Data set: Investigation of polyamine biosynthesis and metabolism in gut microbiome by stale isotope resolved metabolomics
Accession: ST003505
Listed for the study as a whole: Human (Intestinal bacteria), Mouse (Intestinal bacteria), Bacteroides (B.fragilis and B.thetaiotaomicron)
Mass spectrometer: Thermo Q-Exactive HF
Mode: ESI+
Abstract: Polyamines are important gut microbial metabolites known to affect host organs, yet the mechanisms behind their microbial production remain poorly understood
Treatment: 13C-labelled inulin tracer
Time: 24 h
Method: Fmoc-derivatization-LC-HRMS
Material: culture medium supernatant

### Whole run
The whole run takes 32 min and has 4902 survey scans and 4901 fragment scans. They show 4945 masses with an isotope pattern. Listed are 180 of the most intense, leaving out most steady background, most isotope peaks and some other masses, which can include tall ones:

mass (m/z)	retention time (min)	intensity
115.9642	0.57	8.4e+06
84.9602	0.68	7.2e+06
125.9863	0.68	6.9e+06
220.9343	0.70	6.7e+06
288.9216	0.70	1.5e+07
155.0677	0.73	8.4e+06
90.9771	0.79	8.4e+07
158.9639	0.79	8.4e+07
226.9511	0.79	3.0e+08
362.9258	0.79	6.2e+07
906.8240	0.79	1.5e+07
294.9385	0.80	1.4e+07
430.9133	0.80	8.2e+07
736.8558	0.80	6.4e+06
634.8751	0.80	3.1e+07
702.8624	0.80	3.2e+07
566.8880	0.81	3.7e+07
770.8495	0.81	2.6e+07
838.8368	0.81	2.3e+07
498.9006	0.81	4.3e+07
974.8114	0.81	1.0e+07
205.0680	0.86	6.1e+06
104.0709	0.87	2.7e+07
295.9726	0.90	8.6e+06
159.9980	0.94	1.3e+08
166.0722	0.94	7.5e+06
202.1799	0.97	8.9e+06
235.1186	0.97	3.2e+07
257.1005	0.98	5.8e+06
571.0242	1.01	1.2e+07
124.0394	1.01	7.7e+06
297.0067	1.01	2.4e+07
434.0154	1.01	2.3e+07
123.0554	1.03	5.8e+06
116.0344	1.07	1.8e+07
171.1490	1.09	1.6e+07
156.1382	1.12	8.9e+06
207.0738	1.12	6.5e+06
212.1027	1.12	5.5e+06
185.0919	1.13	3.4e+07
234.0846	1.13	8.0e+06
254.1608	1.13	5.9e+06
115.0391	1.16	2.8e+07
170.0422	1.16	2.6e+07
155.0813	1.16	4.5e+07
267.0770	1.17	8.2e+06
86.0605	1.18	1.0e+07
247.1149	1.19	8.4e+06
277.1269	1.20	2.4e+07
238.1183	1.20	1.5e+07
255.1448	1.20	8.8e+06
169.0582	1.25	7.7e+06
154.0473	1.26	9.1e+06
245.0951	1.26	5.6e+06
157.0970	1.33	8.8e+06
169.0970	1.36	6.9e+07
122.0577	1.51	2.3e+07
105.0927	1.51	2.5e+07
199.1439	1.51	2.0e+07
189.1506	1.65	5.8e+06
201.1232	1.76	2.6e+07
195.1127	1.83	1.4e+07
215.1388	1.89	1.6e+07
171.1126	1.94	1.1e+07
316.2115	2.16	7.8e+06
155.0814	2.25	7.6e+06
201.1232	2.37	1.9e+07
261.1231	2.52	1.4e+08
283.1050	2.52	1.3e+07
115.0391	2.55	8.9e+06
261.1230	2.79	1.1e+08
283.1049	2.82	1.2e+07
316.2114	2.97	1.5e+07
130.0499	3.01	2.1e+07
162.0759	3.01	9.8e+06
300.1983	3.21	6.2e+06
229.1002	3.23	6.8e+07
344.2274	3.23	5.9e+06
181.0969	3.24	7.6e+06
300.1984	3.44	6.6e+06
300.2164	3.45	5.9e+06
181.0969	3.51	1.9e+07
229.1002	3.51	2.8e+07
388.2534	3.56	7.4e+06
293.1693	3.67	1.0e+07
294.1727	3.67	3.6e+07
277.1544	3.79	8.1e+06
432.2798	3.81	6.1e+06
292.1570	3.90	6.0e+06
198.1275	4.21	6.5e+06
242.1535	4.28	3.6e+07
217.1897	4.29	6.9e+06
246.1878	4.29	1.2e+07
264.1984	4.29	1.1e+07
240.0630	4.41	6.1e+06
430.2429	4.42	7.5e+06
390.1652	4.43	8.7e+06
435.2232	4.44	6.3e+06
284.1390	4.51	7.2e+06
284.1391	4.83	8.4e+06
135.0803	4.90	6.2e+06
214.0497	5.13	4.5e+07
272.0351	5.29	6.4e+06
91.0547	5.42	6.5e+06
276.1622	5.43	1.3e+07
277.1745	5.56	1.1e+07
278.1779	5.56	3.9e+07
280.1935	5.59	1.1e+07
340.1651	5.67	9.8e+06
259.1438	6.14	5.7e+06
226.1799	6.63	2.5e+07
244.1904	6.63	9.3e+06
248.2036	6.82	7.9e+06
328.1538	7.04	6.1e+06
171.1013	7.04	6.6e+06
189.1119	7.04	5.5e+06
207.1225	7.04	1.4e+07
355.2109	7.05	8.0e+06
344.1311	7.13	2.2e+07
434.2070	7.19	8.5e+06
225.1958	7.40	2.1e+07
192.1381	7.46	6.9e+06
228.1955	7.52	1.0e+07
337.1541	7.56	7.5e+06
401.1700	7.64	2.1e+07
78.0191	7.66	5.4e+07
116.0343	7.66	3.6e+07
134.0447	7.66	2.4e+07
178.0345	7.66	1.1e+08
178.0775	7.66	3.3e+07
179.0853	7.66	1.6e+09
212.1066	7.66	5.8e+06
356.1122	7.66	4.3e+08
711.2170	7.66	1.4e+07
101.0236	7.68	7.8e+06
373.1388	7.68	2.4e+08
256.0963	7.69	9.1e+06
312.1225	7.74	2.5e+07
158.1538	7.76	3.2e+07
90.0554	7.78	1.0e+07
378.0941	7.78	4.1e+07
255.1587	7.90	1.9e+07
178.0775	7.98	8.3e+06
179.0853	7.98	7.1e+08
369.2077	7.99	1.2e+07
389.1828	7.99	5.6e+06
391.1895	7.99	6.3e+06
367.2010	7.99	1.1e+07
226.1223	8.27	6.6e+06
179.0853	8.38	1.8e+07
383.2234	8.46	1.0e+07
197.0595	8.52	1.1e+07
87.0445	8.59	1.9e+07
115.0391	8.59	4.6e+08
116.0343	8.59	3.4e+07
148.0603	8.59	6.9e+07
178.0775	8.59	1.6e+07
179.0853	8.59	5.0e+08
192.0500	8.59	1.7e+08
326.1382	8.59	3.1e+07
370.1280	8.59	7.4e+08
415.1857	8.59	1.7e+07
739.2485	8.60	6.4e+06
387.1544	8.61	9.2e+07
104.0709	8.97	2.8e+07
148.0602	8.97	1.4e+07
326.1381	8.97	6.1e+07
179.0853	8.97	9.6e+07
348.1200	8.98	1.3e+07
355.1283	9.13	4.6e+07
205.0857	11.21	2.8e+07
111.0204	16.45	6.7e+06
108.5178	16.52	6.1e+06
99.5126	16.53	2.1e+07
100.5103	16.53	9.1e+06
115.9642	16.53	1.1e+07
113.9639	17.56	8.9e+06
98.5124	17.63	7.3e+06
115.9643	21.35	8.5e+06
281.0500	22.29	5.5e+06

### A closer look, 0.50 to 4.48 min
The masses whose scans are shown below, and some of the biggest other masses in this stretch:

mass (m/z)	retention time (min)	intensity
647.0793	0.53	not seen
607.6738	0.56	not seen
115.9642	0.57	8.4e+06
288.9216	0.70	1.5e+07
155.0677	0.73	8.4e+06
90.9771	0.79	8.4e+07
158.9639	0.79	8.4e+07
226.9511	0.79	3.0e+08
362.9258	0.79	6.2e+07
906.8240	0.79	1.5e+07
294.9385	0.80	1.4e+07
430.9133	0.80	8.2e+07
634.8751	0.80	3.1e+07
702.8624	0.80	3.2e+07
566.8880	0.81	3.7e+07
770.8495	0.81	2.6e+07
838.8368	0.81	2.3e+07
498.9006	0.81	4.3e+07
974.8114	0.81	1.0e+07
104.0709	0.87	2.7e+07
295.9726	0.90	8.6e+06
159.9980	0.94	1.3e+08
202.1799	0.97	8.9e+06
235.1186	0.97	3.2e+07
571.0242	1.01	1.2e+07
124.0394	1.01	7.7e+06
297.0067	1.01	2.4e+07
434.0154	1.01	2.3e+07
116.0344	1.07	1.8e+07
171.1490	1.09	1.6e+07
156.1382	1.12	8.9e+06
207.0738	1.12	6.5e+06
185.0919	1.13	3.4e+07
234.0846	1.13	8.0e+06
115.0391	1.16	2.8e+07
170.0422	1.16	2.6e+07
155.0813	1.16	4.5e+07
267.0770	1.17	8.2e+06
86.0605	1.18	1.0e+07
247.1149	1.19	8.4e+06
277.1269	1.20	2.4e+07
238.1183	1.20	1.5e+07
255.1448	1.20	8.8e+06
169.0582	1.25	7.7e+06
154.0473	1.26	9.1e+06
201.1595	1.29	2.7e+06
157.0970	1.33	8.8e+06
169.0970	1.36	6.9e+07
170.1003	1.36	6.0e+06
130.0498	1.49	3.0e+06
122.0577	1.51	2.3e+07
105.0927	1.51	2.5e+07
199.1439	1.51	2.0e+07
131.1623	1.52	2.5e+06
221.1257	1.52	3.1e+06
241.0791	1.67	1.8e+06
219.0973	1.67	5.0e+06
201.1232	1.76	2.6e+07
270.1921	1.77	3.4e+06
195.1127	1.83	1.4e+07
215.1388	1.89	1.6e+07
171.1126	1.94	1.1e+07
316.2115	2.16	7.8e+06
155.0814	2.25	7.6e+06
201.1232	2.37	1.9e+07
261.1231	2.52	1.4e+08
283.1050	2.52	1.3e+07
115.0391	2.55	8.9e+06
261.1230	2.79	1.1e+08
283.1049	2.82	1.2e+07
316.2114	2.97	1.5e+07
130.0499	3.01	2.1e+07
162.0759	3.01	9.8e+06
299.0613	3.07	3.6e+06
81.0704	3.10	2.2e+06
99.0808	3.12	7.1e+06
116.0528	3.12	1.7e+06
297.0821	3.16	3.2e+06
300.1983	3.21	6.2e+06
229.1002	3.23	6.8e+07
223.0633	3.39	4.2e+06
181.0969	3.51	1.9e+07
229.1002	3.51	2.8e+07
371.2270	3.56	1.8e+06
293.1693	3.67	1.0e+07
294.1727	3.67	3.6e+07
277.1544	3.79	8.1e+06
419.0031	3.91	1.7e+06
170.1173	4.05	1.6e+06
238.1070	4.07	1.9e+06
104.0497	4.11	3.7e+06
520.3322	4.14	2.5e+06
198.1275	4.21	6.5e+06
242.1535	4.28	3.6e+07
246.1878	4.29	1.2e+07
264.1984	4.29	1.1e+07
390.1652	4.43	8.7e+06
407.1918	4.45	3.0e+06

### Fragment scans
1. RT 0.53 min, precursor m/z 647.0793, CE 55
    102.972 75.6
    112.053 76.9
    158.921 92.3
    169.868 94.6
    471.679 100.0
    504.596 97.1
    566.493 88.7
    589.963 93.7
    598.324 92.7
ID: Reads as inorganic or metal-containing ion.

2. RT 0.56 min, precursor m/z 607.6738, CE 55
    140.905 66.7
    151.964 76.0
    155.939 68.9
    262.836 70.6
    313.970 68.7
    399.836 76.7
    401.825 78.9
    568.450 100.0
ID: Reads as inorganic or metal-containing ion.

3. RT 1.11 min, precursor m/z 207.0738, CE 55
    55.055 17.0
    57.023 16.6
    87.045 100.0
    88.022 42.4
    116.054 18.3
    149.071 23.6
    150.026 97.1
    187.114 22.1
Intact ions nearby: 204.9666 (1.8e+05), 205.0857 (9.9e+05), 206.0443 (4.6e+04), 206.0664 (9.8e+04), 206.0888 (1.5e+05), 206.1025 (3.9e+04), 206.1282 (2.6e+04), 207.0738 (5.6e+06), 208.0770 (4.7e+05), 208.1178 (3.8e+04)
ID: Composition C8H12N2NaO3+; not identified further. This ion alone may not settle the call.

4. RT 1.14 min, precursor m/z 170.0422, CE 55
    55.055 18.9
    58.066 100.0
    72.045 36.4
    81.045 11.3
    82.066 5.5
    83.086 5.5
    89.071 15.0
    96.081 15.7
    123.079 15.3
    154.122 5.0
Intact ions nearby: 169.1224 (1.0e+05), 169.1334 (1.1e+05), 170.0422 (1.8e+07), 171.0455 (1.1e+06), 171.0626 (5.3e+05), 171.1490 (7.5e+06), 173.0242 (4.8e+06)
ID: C5H9NNaO4+; most likely C5H9NO4 as [M+Na]+. No structure assigned. This ion alone may not settle the call.
Peaks:
55.055 C4H7+ (loss of CH2NNaO4)
58.066 C3H8N+ (loss of C2HNaO4)
72.045 C3H6NO+ (loss of C2H3NaO3)

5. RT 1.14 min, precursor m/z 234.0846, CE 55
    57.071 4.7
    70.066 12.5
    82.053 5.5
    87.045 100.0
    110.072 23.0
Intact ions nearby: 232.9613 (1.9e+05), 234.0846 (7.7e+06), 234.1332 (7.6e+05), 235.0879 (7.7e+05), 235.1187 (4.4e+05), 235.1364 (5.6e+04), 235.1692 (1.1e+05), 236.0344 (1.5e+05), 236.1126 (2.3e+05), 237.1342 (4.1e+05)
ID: C9H13N3NaO3+; most likely C9H13N3O3 as [M+Na]+. No structure assigned. Class: Carboxylic acids and derivatives. This ion alone may not settle the call.
Peaks:
57.071 C4H9+ (loss of C5H4N3NaO3)
70.066 C4H8N+ (loss of C5H5N2NaO3)
87.045 C4H7O2+ (loss of C5H6N3NaO)
110.072 C5H8N3+ (loss of C4H5NaO3)

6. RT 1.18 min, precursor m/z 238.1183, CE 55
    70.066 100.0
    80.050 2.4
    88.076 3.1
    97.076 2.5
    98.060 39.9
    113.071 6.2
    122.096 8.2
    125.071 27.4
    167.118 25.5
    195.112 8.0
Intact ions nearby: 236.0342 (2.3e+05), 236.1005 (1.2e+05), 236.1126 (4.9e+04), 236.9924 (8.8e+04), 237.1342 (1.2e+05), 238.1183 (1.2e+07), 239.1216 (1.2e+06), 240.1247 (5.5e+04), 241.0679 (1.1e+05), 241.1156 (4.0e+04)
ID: Composition C11H16N3O3+; not identified further.
Peaks:
70.066 C4H8N+ (loss of C7H8N2O3)
98.060 C5H8NO+ (loss of C6H8N2O2)
113.071 C5H9N2O+ (loss of C6H7NO2)
122.096 C8H12N+ (loss of C3H4N2O3)
125.071 C6H9N2O+ (loss of C5H7NO2)
167.118 C9H15N2O+ (loss of C2HNO2)
195.112 C10H15N2O2+ (loss of HNCO)

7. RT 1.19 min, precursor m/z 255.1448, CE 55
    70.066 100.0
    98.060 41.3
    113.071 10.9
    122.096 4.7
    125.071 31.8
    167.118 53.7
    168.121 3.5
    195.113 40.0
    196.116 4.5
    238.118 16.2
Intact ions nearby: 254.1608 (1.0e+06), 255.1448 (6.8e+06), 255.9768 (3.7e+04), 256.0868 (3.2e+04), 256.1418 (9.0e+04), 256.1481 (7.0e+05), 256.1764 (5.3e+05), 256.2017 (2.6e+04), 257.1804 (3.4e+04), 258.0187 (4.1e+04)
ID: Composition C11H19N4O3+; not identified further.
Peaks:
70.066 C4H8N+ (loss of C7H11N3O3)
98.060 C5H8NO+ (loss of C6H11N3O2)
113.071 C5H9N2O+ (loss of C6H10N2O2)
122.096 C8H12N+ (loss of C3H7N3O3)
125.071 C6H9N2O+ (loss of C5H10N2O2)
167.118 C9H15N2O+ (loss of C2H4N2O2)
195.113 C10H15N2O2+ (loss of CH4N2O)
238.118 C11H16N3O3+ (loss of NH3)
Possible structures for C11H18N4O3 [M+H]+ (probability):
0.12 NC(O)=NCCCC1NC(=O)C2CCCN2C1=O (in silico)
0.88 none of these

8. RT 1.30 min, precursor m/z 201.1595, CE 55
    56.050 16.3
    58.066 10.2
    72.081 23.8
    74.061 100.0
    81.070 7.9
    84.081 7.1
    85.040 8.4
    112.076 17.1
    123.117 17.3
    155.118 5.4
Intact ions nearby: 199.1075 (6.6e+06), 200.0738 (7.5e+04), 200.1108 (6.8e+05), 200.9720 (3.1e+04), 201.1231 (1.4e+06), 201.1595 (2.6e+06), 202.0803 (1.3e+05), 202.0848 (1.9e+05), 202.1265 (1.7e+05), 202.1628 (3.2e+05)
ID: C10H21N2O2+; most likely C10H20N2O2 as [M+H]+. No structure assigned.
Peaks:
56.050 C3H6N+ (loss of C7H15NO2)
58.066 C3H8N+ (loss of C7H13NO2)
72.081 C4H10N+ (loss of C6H11NO2)
74.061 C3H8NO+ (loss of C7H13NO)
81.070 C6H9+ (loss of C4H12N2O2)
84.081 C5H10N+ (loss of C5H11NO2)
85.040 C3H5N2O+ (loss of C7H16O)
112.076 C6H10NO+ (loss of C4H11NO)
123.117 C9H15+ (loss of CH6N2O2)
155.118 C8H15N2O+ (loss of C2H6O)
Possible structures for C10H20N2O2 [M+H]+ (probability):
0.46 N-(1-hydroxy-2,2,6,6-tetramethylpiperidin-4-yl)formamide, CC1(C)CC(NC=O)CC(C)(C)N1O
0.07 CC1C(=NO)CC(C)(C)N(O)C1(C)C
0.06 1-hydroxy-4-methanimidoyl-2,2,6,6-tetramethylpiperidin-4-ol, CC1(C)CC(O)(C=N)CC(C)(C)N1O
0.41 none of these

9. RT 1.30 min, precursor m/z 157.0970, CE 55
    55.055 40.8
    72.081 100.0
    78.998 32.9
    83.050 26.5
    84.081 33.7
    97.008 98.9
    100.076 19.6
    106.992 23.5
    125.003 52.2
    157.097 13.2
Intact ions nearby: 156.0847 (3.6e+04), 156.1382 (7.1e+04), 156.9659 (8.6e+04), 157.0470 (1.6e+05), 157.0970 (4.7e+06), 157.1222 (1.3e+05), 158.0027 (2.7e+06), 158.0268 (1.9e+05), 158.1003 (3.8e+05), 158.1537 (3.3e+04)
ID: C7H13N2O2+; most likely C7H12N2O2 as [M+H]+. No structure assigned. Class: Carboxylic acids and derivatives.
Peaks:
55.055 C4H7+ (loss of C3H6N2O2)
72.081 C4H10N+ (loss of C3H3NO2)
83.050 C5H7O+ (loss of C2H6N2O)
84.081 C5H10N+ (loss of C2H3NO2)
100.076 C5H10NO+ (loss of C2H3NO)
157.097 C7H13N2O2+ (precursor)
Possible structures for C7H12N2O2 [M+H]+ (probability):
0.09 CC(C)C1NC(=O)CNC1=O
0.04 3-propylpiperazine-2,5-dione, CCCC1NC(=O)CNC1=O
0.87 none of these

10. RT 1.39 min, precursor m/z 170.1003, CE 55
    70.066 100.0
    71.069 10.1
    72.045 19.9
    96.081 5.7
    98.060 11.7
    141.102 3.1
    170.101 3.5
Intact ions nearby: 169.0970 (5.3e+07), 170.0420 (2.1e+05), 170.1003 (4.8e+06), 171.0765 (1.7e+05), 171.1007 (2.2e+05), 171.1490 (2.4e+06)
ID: Tentatively Cyclo(-Ala-Pro), CC1N=C(O)C2CCCN2C1=O (C8H12N2O2, [M+H]+). The selected precursor is its M+1 isotope peak.

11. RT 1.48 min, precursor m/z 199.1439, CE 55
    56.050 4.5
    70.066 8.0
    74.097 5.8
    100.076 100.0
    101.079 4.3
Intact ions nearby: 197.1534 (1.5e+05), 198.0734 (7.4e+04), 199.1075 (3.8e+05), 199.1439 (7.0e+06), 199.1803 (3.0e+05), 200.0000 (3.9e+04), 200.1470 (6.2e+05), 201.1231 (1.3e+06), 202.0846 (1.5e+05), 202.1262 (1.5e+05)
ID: Composition C10H19N2O2+; not identified further.
Peaks:
56.050 C3H6N+ (loss of C7H13NO2)
70.066 C4H8N+ (loss of C6H11NO2)
74.097 C4H12N+ (loss of C6H7NO2)
100.076 C5H10NO+ (loss of C5H9NO)

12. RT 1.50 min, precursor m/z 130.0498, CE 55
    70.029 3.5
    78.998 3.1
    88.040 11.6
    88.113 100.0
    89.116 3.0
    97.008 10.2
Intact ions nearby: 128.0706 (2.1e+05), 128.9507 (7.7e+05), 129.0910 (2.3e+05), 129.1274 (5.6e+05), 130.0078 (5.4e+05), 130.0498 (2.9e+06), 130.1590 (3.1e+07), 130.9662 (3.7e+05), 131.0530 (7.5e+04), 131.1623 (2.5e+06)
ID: By mass alone: 88.040 C3H6NO2+. The spectrum may be mixed.

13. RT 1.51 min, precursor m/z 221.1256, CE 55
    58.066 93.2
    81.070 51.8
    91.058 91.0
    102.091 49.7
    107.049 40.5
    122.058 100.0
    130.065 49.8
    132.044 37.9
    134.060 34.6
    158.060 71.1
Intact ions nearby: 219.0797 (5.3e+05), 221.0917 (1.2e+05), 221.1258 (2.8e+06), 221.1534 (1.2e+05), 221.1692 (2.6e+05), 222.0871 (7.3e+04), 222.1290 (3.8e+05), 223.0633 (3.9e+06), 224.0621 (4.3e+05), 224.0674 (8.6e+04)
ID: Composition C10H18N2NaO2+; not identified further. This ion alone may not settle the call.
Peaks:
58.066 C3H8N+ (loss of C7H10NNaO2)
81.070 C6H9+ (loss of C4H9N2NaO2)
102.091 C5H12NO+ (loss of C5H6NNaO)
107.049 C7H7O+
122.058 C5H9NNaO+ (loss of C5H9NO)
130.065 C9H8N+
134.060 C8H8NO+

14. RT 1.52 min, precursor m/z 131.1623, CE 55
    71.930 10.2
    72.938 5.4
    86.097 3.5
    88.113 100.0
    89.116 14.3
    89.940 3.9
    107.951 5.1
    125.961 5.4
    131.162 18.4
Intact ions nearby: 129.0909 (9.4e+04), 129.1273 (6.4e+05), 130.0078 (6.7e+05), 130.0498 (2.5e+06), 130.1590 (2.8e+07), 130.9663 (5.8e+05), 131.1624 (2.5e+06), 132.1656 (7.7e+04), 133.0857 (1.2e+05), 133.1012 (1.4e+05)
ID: Composition C8H20N+; not identified further. Class: Organonitrogen compounds. The selected precursor is its M+1 isotope peak.

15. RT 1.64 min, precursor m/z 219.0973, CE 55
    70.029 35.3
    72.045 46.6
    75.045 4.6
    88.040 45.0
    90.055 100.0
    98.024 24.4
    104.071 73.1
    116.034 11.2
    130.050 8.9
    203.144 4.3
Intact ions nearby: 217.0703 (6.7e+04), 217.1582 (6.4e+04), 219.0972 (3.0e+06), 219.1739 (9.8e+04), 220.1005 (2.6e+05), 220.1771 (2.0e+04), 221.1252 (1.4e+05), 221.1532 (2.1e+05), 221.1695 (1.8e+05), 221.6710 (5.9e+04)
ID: C8H15N2O5+; most likely C8H14N2O5 as [M+H]+. No structure assigned.
Peaks:
70.029 C3H4NO+ (loss of C5H11NO4)
72.045 C3H6NO+ (loss of C5H9NO4)
75.045 C3H7O2+ (loss of C5H8N2O3)
88.040 C3H6NO2+ (loss of C5H9NO3)
90.055 C3H8NO2+ (loss of C5H7NO3)
98.024 C4H4NO2+ (loss of C4H11NO3)
104.071 C4H10NO2+ (loss of C4H5NO3)
116.034 C4H6NO3+ (loss of C4H9NO2)
130.050 C5H8NO3+ (loss of C3H7NO2)
Possible structures for C8H14N2O5 [M+H]+ (probability):
0.18 3-[(3-methoxy-3-oxopropyl)carbamoylamino]propanoic acid, COC(=O)CCNC(=O)NCCC(=O)O
0.82 none of these

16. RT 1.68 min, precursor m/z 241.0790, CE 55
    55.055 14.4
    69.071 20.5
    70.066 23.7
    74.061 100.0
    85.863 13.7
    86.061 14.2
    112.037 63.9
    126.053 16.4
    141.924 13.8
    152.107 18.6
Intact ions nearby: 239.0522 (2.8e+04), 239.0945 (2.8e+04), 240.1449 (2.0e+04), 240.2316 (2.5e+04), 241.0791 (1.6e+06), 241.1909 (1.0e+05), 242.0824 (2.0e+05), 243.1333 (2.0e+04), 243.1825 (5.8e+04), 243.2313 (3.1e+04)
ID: Elutes with scan 15, and the two masses fit one molecule, C8H14N2O5, as [M+H]+ there and [M+Na]+ here. The ion is then C8H14N2NaO5+.
Peaks:
55.055 C4H7+ (loss of C4H7N2NaO5)
69.071 C5H9+ (loss of C3H5N2NaO5)
70.066 C4H8N+ (loss of C4H6NNaO5)
74.061 C3H8NO+ (loss of C5H6NNaO4)
86.061 C4H8NO+ (loss of C4H6NNaO4)
112.037 C3H7NNaO2+ (loss of C5H7NO3)
126.053 C4H9NNaO2+ (loss of C4H5NO3)

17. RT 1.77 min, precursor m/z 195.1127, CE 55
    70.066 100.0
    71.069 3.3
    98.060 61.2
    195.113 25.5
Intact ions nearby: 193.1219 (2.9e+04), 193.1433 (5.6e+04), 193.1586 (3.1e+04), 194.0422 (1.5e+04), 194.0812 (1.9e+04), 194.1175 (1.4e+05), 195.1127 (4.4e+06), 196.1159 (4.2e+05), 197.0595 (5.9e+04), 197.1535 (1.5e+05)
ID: Composition C10H15N2O2+; not identified further.
Peaks:
70.066 C4H8N+ (loss of C6H7NO2)
98.060 C5H8NO+ (loss of C5H7NO)
195.113 C10H15N2O2+ (precursor)

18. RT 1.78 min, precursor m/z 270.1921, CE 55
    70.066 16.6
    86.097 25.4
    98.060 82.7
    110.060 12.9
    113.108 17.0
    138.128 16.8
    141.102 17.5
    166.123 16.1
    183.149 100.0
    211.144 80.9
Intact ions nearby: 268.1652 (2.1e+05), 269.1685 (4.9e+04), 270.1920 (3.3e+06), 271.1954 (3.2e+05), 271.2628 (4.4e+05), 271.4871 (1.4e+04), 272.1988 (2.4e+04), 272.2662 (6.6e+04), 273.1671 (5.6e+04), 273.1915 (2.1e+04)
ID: C12H24N5O2+; most likely C12H23N5O2 as [M+H]+. No structure assigned.
Peaks:
70.066 C4H8N+
86.097 C5H12N+ (loss of C7H12N4O2)
98.060 C5H8NO+ (loss of C7H16N4O)
110.060 C6H8NO+ (loss of C6H16N4O)
113.108 C6H13N2+ (loss of C6H11N3O2)
138.128 C9H16N+ (loss of C3H8N4O2)
141.102 C7H13N2O+ (loss of C5H11N3O)
166.123 C10H16NO+ (loss of C2H8N4O)
183.149 C10H19N2O+ (loss of C2H5N3O)
211.144 C11H19N2O2+ (loss of CH5N3)
Possible structures for C12H23N5O2 [M+H]+ (probability):
0.44 cyclo(L-Leu-Arg), CC(C)CC1NC(=O)C(CCCNC(=N)N)NC1=O
0.07 CCC(C)C1NC(=O)C(CCCNC(=N)N)NC1=O (in silico)
0.49 none of these

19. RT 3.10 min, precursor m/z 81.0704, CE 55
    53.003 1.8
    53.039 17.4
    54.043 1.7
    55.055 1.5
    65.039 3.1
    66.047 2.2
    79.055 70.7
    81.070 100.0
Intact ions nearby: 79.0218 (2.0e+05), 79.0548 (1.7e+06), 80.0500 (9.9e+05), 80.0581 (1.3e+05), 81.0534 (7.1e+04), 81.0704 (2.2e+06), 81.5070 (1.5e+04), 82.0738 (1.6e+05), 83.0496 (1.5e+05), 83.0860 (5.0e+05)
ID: Precursor loses C2H4 to 53.039. By mass alone: 79.055 C6H7+.

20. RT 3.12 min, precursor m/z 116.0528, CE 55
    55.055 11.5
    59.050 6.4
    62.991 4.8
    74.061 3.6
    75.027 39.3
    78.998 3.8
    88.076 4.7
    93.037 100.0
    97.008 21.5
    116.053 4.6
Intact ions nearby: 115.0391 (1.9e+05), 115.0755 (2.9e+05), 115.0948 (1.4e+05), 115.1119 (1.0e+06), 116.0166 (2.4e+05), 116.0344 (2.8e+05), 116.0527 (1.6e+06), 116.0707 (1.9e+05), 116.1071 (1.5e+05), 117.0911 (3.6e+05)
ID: Tentative composition C5H10NS+. Much of the strong signal is not assigned to this ion.

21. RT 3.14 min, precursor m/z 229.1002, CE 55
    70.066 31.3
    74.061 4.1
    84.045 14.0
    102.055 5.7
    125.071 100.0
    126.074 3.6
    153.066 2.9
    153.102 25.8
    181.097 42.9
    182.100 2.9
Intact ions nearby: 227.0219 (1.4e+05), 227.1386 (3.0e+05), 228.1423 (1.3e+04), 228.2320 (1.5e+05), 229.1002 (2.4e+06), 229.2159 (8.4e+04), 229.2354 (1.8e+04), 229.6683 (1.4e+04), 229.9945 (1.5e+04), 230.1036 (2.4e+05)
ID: Tentatively cyclo(methionylpropyl), CSCCC1NC(=O)C2CCCN2C1=O or a related isomer (C10H16N2O2S, [M+H]+).
Peaks:
70.066 C4H8N+ (loss of C6H9NO2S)
74.061 C3H8NO+ (loss of C7H9NOS)
84.045 C4H6NO+ (loss of C6H11NOS)
102.055 C4H8NO2+ (loss of C6H9NS)
125.071 C6H9N2O+ (loss of C4H8OS)
153.102 C8H13N2O+ (loss of C2H4OS)
181.097 C9H13N2O2+ (loss of CH4S)

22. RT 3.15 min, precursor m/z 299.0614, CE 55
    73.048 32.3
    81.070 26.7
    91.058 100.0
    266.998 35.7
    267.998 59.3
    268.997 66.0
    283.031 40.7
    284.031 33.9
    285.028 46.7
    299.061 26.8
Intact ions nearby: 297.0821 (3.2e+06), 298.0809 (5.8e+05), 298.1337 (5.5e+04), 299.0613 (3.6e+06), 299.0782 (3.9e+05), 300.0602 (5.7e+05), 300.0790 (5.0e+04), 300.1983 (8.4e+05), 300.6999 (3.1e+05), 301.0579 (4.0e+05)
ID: By mass alone: 81.070 C6H9+.

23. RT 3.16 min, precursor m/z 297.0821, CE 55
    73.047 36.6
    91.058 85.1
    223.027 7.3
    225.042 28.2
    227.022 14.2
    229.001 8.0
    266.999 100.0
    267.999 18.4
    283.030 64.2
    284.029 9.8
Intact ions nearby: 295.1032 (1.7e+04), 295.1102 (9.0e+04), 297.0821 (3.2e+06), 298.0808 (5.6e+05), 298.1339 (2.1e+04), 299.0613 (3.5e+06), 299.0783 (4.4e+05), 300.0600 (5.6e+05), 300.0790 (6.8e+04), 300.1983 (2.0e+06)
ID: Reads as siloxane background ion.

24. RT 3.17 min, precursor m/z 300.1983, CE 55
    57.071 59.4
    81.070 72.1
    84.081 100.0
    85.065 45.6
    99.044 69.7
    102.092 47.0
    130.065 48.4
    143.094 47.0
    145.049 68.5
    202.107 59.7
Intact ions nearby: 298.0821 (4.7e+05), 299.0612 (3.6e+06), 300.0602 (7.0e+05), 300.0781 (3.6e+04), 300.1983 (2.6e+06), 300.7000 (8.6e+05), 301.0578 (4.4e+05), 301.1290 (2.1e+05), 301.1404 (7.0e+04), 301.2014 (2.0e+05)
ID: Reads as multiply charged ion. This ion alone may not settle the call.

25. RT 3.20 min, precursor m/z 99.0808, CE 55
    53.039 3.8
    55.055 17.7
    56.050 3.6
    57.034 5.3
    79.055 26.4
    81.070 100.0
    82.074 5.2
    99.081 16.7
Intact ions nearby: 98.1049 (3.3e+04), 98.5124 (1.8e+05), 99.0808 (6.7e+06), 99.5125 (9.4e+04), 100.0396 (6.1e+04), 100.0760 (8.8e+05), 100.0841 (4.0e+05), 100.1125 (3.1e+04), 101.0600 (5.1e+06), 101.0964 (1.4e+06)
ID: C6H11O+; most likely C6H10O as [M+H]+. No structure assigned.
Peaks:
55.055 C4H7+ (loss of C2H4O)
57.034 C3H5O+ (loss of C3H6)
81.070 C6H9+ (loss of H2O)
99.081 C6H11O+ (precursor)
Possible structures for C6H10O [M+H]+ (probability):
0.25 Cyclohexanone, O=C1CCCCC1
0.08 3-methylcyclopentanone, CC1CCC(=O)C1
0.07 4-hexen-3-one, CC=CC(=O)CC
0.60 none of these

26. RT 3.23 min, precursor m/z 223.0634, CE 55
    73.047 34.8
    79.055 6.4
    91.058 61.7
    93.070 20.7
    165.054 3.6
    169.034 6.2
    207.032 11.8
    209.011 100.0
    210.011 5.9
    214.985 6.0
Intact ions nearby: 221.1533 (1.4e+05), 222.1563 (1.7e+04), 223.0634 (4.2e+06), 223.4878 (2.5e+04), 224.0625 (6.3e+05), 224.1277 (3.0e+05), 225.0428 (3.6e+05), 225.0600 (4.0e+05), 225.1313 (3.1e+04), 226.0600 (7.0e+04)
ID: By mass alone: 93.070 C7H9+, 79.055 C6H7+.

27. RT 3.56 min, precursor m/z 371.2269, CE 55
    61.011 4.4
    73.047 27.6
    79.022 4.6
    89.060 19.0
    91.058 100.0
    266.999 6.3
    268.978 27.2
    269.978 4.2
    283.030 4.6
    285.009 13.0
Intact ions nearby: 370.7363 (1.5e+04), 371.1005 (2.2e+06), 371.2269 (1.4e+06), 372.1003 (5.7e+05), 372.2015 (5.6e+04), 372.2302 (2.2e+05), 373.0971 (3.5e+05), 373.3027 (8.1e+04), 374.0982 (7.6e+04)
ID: Reads as siloxane background ion. The spectrum may be mixed.

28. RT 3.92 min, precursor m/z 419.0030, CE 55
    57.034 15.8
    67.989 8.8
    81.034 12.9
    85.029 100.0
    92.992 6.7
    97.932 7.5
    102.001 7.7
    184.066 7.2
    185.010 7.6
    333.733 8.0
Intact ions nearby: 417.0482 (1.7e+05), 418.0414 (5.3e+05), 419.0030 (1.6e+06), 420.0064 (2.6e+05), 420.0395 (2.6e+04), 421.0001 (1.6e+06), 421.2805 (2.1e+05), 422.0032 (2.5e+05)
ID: Likely Sucralose, OCC1OC(OC2(CCl)OC(CCl)C(O)C2O)C(O)C(O)C1Cl or a close isomer (C12H19Cl3O8, [M+Na]+). Class: Organooxygen compounds. This ion alone may not settle the call.
Peaks:
57.034 C3H5O+
81.034 C5H5O+
85.029 C4H5O2+

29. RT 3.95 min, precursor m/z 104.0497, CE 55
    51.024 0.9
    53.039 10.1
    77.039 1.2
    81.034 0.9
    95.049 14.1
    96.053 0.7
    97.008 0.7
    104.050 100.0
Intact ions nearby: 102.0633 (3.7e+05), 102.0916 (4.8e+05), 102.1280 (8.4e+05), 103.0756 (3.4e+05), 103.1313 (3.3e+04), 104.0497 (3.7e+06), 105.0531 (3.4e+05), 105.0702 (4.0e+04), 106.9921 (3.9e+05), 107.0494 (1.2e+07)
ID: Composition C7H6N+; not identified further.

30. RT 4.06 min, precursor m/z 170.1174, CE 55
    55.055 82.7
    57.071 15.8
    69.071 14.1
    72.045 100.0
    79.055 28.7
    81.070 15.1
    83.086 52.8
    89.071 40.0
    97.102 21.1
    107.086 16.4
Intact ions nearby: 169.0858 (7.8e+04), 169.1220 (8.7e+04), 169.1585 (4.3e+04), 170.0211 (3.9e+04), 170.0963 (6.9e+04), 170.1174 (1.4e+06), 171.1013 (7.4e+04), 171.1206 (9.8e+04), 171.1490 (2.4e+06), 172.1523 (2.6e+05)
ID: Composition C9H16NO2+; not identified further.
Peaks:
55.055 C4H7+ (loss of C5H9NO2)
57.071 C4H9+ (loss of C5H7NO2)
69.071 C5H9+ (loss of C4H7NO2)
72.045 C3H6NO+ (loss of C6H10O)
79.055 C6H7+ (loss of C3H9NO2)
81.070 C6H9+ (loss of C3H7NO2)
83.086 C6H11+ (loss of C3H5NO2)
97.102 C7H13+ (loss of C2H3NO2)
107.086 C8H11+ (loss of CH5NO2)

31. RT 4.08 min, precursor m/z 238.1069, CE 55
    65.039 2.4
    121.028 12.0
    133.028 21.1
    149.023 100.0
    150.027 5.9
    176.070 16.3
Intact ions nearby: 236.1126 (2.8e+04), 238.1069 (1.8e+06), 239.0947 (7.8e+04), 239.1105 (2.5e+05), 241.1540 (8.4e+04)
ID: Composition C12H16NO4+; not identified further. Class: Benzene and substituted derivatives.
Peaks:
121.028 C7H5O2+ (loss of C5H11NO2)
133.028 C8H5O2+ (loss of C4H11NO2)
149.023 C8H5O3+ (loss of C4H11NO)
176.070 C10H10NO2+ (loss of C2H6O2)

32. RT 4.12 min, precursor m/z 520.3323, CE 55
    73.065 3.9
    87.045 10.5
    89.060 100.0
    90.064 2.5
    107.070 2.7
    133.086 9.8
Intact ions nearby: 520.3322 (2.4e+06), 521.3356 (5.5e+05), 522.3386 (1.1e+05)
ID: Best structure, with high confidence: undecaethylene glycol, OCCOCCOCCOCCOCCOCCOCCOCCOCCOCCOCCO (C22H46O12, [M+NH4]+).
Peaks:
87.045 C4H7O2+
89.060 C4H9O2+ from *CCOCCO
133.086 C6H13O3+ from *CCOCCOCCO
Possible structures for C22H46O12 [M+NH4]+ (probability):
0.94 undecaethylene glycol, OCCOCCOCCOCCOCCOCCOCCOCCOCCOCCOCCO
0.06 none of these

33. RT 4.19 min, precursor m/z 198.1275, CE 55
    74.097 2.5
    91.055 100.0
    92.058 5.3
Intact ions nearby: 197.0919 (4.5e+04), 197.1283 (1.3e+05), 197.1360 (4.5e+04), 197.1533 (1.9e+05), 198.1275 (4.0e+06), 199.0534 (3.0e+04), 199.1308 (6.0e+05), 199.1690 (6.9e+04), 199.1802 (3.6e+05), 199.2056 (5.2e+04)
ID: Composition C14H16N+; not identified further. Class: Benzene and substituted derivatives.
Peaks:
91.055 C7H7+ (loss of C7H9N)

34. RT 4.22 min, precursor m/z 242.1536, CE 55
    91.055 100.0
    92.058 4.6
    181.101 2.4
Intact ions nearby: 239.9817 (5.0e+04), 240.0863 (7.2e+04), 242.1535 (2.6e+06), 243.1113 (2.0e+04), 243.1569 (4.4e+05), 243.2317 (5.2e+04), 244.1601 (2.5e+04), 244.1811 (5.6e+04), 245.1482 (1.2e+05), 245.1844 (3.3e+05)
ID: Composition C16H20NO+; not identified further. Class: Benzene and substituted derivatives.
Peaks:
91.055 C7H7+ (loss of C9H13NO)

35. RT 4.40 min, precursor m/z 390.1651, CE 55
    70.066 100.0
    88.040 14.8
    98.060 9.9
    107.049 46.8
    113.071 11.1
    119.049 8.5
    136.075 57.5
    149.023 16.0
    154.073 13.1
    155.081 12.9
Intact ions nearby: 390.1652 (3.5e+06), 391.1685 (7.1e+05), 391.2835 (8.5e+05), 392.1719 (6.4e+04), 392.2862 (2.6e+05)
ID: C19H24N3O6+; most likely C19H23N3O6 as [M+H]+. No structure assigned.
Peaks:
70.066 C4H8N+
88.040 C3H6NO2+
98.060 C5H8NO+
107.049 C7H7O+
113.071 C5H9N2O+
119.049 C8H7O+
136.075 C8H10NO+
149.023 C8H5O3+
154.073 C7H10N2O2+•
155.081 C7H11N2O2+

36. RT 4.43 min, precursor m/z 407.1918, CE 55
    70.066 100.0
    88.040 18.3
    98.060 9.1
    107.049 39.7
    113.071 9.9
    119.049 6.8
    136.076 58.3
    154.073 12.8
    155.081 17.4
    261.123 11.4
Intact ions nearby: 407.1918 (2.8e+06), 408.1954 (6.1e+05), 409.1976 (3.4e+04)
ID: Appears at about the same time as scan 35, and together they fit one molecule, C19H23N3O6, as [M+H]+ there and [M+NH4]+ here. So this ion is probably C19H27N4O6+.
Peaks:
70.066 C4H8N+
88.040 C3H6NO2+
98.060 C5H8NO+
107.049 C7H7O+
113.071 C5H9N2O+
119.049 C8H7O+
136.076 C8H10NO+
154.073 C7H10N2O2+•
155.081 C7H11N2O2+

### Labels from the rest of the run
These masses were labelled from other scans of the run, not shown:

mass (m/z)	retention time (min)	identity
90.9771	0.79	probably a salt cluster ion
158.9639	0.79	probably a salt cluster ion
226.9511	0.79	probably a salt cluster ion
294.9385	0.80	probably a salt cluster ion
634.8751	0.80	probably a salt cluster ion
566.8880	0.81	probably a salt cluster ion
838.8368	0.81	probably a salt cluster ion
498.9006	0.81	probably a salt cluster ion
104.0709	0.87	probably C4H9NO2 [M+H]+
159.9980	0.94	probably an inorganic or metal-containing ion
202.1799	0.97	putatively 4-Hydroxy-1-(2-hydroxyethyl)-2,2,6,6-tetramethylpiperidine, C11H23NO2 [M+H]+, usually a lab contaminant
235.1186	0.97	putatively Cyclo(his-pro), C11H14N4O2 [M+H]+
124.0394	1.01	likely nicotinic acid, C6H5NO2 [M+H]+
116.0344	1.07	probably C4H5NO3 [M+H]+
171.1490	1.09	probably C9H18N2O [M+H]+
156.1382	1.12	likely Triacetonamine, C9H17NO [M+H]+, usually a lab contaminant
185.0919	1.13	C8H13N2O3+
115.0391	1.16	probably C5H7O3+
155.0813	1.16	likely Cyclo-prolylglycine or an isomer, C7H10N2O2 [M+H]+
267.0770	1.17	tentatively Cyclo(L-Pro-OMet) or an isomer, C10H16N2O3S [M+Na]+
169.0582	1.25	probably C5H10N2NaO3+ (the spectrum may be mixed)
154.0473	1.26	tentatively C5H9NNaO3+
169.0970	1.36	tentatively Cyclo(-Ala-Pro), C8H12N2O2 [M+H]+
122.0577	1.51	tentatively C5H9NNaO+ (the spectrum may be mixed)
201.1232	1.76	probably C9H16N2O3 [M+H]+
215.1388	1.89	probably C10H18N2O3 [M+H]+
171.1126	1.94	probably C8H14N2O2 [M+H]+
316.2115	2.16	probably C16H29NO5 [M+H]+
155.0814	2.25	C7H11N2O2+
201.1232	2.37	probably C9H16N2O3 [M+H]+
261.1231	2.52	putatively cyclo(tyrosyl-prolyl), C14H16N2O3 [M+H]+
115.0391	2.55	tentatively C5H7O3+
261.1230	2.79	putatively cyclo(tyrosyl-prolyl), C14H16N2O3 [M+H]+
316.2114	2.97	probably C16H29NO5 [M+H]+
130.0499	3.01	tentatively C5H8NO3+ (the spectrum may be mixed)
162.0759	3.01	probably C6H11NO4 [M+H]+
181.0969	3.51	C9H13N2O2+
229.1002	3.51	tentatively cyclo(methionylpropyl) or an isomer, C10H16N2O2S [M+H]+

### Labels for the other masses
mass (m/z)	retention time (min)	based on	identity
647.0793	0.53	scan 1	probably an inorganic or metal-containing ion (not in the survey scan, so doubtful)
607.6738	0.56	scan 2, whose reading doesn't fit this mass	no label
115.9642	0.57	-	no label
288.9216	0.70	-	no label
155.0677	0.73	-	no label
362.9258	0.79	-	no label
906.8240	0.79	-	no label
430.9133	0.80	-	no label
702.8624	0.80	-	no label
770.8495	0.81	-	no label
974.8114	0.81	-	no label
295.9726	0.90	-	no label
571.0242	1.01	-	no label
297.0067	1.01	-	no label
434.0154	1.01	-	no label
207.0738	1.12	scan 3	probably C8H12N2NaO3+
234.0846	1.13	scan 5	probably C9H13N3O3 [M+Na]+
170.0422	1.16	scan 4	probably C5H9NO4 [M+Na]+
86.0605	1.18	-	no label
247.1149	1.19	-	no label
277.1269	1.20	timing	probably [M+Na]+ of the molecule that gives 255.1448 (C11H18N4O3)
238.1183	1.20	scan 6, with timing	probably [M+H-NH3]+ of the molecule that gives 255.1448 (C11H18N4O3)
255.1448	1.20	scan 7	C11H19N4O3+, which with 277.1269 and 238.1183 fits [M+H]+ of C11H18N4O3
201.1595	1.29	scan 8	probably C10H20N2O2 [M+H]+
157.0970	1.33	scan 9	probably C7H12N2O2 [M+H]+
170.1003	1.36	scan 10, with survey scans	probably an isotope peak of 169.0970
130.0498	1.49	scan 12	no label
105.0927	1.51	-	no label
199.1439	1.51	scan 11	C10H19N2O2+
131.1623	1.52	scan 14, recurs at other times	perhaps an isotope peak of C8H20N+ (perhaps background, or a peak's tail)
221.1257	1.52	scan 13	probably C10H18N2NaO2+
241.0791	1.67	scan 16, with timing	probably [M+Na]+ of the molecule that gives 219.0973 (C8H14N2O5)
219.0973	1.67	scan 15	probably C8H14N2O5 [M+H]+
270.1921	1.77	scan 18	probably C12H23N5O2 [M+H]+
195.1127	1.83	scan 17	C10H15N2O2+
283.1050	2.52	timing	probably [M+Na]+ of the molecule that gives 261.1231 (putatively cyclo(tyrosyl-prolyl))
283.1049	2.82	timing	probably [M+Na]+ of the molecule that gives 261.1230 (putatively cyclo(tyrosyl-prolyl))
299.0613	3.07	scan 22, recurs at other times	no label (perhaps background, or a peak's tail)
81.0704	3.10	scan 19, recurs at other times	no label (perhaps background, or a peak's tail)
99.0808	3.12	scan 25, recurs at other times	probably C6H10O [M+H]+ (perhaps background, or a peak's tail)
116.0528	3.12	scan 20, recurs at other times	tentatively C5H10NS+ (the spectrum may be mixed) (perhaps background, or a peak's tail)
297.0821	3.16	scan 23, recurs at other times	probably a siloxane background ion (perhaps background, or a peak's tail)
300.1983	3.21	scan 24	probably a multiply charged ion
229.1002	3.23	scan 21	tentatively cyclo(methionylpropyl) or an isomer, C10H16N2O2S [M+H]+
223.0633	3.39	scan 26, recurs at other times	no label (perhaps background, or a peak's tail)
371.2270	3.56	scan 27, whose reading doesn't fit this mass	probably a PEG-type polymer or detergent, one of a series 44.026 Da apart in neutral mass
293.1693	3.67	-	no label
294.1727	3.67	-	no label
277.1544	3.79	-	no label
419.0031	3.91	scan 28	likely Sucralose or an isomer, C12H19Cl3O8 [M+Na]+
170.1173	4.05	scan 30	C9H16NO2+
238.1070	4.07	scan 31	C12H16NO4+
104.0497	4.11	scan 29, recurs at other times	probably C7H6N+ (perhaps background, or a peak's tail)
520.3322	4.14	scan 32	undecaethylene glycol, C22H46O12 [M+NH4]+, usually a lab contaminant
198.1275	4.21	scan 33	C14H16N+
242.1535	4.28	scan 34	C16H20NO+
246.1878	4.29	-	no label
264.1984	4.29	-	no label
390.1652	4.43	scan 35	probably C19H23N3O6 [M+H]+
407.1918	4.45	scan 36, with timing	probably [M+NH4]+ of the molecule that gives 390.1652 (C19H23N3O6)

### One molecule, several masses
- At 1.20 min, 3 masses probably come from one molecule, C11H18N4O3: 255.1448 [M+H]+, 277.1269 [M+Na]+ and 238.1183 [M+H-NH3]+.
- At 1.67 min, 2 masses probably come from one molecule, C8H14N2O5: 219.0973 [M+H]+ and 241.0791 [M+Na]+.
- At 2.52 min, 2 masses probably come from one molecule, putatively cyclo(tyrosyl-prolyl) (C14H16N2O3): 261.1231 [M+H]+ and 283.1050 [M+Na]+.
- At 2.79 min, 2 masses probably come from one molecule, putatively cyclo(tyrosyl-prolyl) (C14H16N2O3): 261.1230 [M+H]+ and 283.1049 [M+Na]+.
- At 4.43 min, 2 masses probably come from one molecule, C19H23N3O6: 390.1652 [M+H]+ and 407.1918 [M+NH4]+.